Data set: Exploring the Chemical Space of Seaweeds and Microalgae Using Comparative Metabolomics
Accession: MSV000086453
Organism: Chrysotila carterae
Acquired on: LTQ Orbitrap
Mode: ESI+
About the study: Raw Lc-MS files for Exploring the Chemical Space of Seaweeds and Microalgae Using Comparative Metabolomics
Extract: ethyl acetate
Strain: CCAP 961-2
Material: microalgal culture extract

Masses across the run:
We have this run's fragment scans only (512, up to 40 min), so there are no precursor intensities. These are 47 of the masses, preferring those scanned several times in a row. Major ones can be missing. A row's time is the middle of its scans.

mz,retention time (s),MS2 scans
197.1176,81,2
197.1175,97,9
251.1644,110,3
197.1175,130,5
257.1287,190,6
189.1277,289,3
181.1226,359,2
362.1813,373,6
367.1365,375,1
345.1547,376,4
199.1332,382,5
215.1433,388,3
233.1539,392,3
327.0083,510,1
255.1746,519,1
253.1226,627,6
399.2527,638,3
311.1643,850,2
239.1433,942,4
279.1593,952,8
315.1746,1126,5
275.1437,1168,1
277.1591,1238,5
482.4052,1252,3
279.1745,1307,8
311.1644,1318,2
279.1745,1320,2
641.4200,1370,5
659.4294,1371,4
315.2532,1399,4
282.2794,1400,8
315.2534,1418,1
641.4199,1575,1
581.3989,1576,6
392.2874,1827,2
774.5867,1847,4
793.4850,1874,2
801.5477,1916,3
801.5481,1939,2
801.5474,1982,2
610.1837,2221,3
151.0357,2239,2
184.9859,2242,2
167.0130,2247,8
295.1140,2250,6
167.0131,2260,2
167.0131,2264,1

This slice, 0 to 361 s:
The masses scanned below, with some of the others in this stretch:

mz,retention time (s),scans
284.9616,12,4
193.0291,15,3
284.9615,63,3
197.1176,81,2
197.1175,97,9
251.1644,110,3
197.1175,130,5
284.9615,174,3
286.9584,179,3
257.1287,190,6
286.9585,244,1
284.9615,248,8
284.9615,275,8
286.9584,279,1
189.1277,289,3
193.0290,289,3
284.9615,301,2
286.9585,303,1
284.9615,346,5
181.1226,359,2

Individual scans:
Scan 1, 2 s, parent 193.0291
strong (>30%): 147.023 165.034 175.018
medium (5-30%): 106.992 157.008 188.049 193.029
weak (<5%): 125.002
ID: Mass differences fit H2O to 175.018, CO to 165.034, CH2O2 to 147.023.

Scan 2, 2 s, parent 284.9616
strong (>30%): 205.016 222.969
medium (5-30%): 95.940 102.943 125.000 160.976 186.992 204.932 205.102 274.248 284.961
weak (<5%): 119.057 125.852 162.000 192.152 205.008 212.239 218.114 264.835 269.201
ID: [M+H]+ of C6H12Cl3O4P; best candidate, uncertain: Tris(2-chloroethyl) phosphate, O=P(OCCCl)(OCCCl)OCCCl. A better scan would help confirm this. Estimated probability 0.67.
Possible structures for C6H12Cl3O4P [M+H]+ (probability): Tris(2-chloroethyl) phosphate, O=P(OCCCl)(OCCCl)OCCCl: 67% | 2-[bis(2-chloroethoxy)phosphoryl]ethyl hypochlorite, O=P(CCOCl)(OCCCl)OCCCl: 3% | something else: 30%

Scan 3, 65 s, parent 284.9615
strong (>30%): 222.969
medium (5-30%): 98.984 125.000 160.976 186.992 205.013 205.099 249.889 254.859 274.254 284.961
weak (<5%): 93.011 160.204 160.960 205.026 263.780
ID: [M+H]+ of C6H12Cl3O4P, probably Tris(2-chloroethyl) phosphate, O=P(OCCCl)(OCCCl)OCCCl. Estimated probability 0.85. Likely class: Organic phosphoric acids and derivatives. A better scan would help confirm this.
Possible structures for C6H12Cl3O4P [M+H]+ (probability): Tris(2-chloroethyl) phosphate, O=P(OCCCl)(OCCCl)OCCCl: 85% | something else: 15%

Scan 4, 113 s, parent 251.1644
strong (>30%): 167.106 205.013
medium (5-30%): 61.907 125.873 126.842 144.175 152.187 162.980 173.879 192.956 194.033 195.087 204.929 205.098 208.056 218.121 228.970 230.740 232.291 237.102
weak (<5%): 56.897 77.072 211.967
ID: Tentative composition C15H23O3+. Estimated probability 0.64.
Peak assignments: 167.106 = C10H15O2+ loss of C5H8O

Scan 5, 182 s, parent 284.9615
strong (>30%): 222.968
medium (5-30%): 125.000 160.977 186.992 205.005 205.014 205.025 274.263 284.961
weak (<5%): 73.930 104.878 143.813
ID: [M+H]+ of C6H12Cl3O4P, probably Tris(2-chloroethyl) phosphate, O=P(OCCCl)(OCCCl)OCCCl. Estimated probability 0.85. Likely class: Organic phosphoric acids and derivatives. A better scan would help confirm this.
Possible structures for C6H12Cl3O4P [M+H]+ (probability): Tris(2-chloroethyl) phosphate, O=P(OCCCl)(OCCCl)OCCCl: 85% | something else: 15%

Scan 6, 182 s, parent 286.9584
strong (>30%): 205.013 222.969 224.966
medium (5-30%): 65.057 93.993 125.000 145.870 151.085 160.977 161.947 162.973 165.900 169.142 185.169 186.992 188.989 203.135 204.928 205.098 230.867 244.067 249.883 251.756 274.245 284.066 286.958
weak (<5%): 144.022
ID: Tentative composition C6H13Cl3O4P+. The selected precursor is its M+2 isotope peak.

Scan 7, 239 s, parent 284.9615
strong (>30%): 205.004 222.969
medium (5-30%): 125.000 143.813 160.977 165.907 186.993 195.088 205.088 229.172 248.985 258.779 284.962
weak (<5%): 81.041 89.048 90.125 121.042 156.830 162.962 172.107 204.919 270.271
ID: Ion formula C6H13Cl3O4P+; adduct and structure open.

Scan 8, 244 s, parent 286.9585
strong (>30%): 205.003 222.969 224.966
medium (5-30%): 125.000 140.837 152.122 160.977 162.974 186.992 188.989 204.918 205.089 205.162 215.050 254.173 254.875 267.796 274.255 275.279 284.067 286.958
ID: Ion formula C6H13Cl3O4P+; adduct and structure open. The selected precursor is its M+2 isotope peak.

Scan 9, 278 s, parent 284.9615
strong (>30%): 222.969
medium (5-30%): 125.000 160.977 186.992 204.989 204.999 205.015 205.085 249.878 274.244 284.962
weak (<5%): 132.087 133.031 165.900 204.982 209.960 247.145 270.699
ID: [M+H]+ of C6H12Cl3O4P, probably Tris(2-chloroethyl) phosphate, O=P(OCCCl)(OCCCl)OCCCl. Estimated probability 0.87. Likely class: Organic phosphoric acids and derivatives. A better scan would help confirm this.
Possible structures for C6H12Cl3O4P [M+H]+ (probability): Tris(2-chloroethyl) phosphate, O=P(OCCCl)(OCCCl)OCCCl: 87% | something else: 13%

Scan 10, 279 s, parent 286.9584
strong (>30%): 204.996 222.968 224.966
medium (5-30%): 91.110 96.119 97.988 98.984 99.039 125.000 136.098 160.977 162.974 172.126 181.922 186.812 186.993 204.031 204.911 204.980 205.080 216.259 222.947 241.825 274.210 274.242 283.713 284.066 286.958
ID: Ion formula C6H13Cl3O4P+; adduct and structure open. The selected precursor is its M+2 isotope peak.

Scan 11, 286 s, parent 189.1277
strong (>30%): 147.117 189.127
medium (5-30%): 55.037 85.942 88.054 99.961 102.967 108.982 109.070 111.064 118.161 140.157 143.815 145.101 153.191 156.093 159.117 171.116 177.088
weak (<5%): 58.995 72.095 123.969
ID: Ion formula C13H17O+; adduct and structure open. A better scan would help confirm this. Estimated probability 0.98.
Peak assignments: 189.127 = precursor | 171.116 = C13H15+ loss of H2O | 159.117 = C12H15+ loss of CH2O | 156.093 = C12H12+• | 147.117 = C11H15+ loss of C2H2O | 145.101 = C11H13+ loss of C2H4O

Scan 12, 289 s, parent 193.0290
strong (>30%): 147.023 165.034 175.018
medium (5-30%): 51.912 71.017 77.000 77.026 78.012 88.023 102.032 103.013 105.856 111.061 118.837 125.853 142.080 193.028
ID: Mass differences fit H2O to 175.018, CO to 165.034, CH2O2 to 147.023.

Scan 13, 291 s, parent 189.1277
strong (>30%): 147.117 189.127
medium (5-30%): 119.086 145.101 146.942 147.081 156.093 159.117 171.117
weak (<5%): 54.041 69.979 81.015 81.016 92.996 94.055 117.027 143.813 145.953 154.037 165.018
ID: Ion formula C13H17O+; adduct and structure open. Estimated probability 0.99.
Peak assignments: 189.127 = precursor | 171.117 = C13H15+ loss of H2O | 159.117 = C12H15+ loss of CH2O | 156.093 = C12H12+• | 147.117 = C11H15+ loss of C2H2O | 147.081 = C10H11O+ loss of C3H6 | 145.101 = C11H13+ loss of C2H4O | 119.086 = C9H11+ loss of C4H6O

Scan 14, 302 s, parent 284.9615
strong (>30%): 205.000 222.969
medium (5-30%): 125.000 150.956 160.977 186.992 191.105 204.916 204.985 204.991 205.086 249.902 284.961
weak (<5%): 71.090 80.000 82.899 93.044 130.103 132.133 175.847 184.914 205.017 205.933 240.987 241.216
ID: Ion formula C6H13Cl3O4P+; adduct and structure open. A better scan would help confirm this.

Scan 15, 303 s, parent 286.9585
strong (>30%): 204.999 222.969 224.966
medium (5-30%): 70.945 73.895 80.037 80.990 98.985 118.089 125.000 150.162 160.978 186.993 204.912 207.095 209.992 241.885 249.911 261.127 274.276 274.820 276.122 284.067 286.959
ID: Tentative composition C6H13Cl3O4P+. The selected precursor is its M+2 isotope peak.

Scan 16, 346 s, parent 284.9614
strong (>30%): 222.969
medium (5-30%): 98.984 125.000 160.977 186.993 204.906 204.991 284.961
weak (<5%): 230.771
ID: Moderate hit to Tris(2-chloroethyl) phosphate, O=P(OCCCl)(OCCCl)OCCCl; C6H12Cl3O4P as [M+H]+. The formula is firmer than the structure. Belongs to Organic phosphoric acids and derivatives.

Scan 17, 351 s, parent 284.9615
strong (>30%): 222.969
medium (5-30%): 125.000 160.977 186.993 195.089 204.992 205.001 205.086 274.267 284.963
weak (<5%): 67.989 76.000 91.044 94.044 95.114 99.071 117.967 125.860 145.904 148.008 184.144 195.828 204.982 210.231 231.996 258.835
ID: Ion formula C6H13Cl3O4P+; adduct and structure open. A better scan would help confirm this.

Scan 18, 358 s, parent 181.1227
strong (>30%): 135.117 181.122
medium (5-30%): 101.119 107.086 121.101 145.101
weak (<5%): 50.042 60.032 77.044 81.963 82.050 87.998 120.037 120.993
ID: [M+H]+ of C11H16O2; best candidate, uncertain: Dihydroactinidiolide, CC1(C)CCCC2(C)OC(=O)C=C12. Estimated probability 0.51.
Peak assignments: 181.122 = precursor | 145.101 = C11H13+ loss of 2 H2O | 135.117 = C10H15+ loss of CH2O2 | 121.101 = C9H13+ loss of C2H4O2 | 107.086 = C8H11+ loss of C3H6O2
Possible structures for C11H16O2 [M+H]+ (probability): Dihydroactinidiolide, CC1(C)CCCC2(C)OC(=O)C=C12: 51% | 3,4-dimethyl-1-oxaspiro[4.5]dec-3-en-2-one, CC1=C(C)C2(CCCCC2)OC1=O: 12% | 3,6,6-trimethyl-4,5,7,7a-tetrahydro-1-benzofuran-2-one, CC1=C2CCC(C)(C)CC2OC1=O: 9% | something else: 28%

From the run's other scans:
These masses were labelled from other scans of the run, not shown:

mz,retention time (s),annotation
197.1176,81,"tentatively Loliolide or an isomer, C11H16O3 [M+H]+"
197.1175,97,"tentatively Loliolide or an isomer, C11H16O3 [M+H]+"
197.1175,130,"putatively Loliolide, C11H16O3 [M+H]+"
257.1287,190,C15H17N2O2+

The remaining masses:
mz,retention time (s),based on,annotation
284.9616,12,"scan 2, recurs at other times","tentatively Tris(2-chloroethyl) phosphate, C6H12Cl3O4P [M+H]+, usually a lab contaminant (perhaps background, or a peak's tail)"
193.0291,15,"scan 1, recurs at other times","unknown (perhaps background, or a peak's tail)"
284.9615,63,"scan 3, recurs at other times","likely Tris(2-chloroethyl) phosphate, C6H12Cl3O4P [M+H]+, usually a lab contaminant (perhaps background, or a peak's tail)"
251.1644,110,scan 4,tentatively C15H23O3+
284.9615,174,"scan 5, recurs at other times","likely Tris(2-chloroethyl) phosphate, C6H12Cl3O4P [M+H]+, usually a lab contaminant (perhaps background, or a peak's tail)"
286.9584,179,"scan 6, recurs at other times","perhaps an isotope peak of C6H13Cl3O4P+ (perhaps background, or a peak's tail)"
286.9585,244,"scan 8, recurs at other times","perhaps an isotope peak of C6H13Cl3O4P+ (perhaps background, or a peak's tail)"
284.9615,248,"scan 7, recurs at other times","probably C6H13Cl3O4P+ (perhaps background, or a peak's tail)"
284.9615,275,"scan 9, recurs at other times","likely Tris(2-chloroethyl) phosphate, C6H12Cl3O4P [M+H]+, usually a lab contaminant (perhaps background, or a peak's tail)"
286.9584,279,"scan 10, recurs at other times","perhaps an isotope peak of C6H13Cl3O4P+ (perhaps background, or a peak's tail)"
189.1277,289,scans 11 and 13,probably C13H17O+
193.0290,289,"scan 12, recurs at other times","unknown (perhaps background, or a peak's tail)"
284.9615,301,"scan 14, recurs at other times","probably C6H13Cl3O4P+ (perhaps background, or a peak's tail)"
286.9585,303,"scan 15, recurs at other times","perhaps an isotope peak of C6H13Cl3O4P+ (perhaps background, or a peak's tail)"
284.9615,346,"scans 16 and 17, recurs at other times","tentatively Tris(2-chloroethyl) phosphate or an isomer, C6H12Cl3O4P [M+H]+, usually a lab contaminant (perhaps background, or a peak's tail)"
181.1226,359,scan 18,"tentatively Dihydroactinidiolide, C11H16O2 [M+H]+"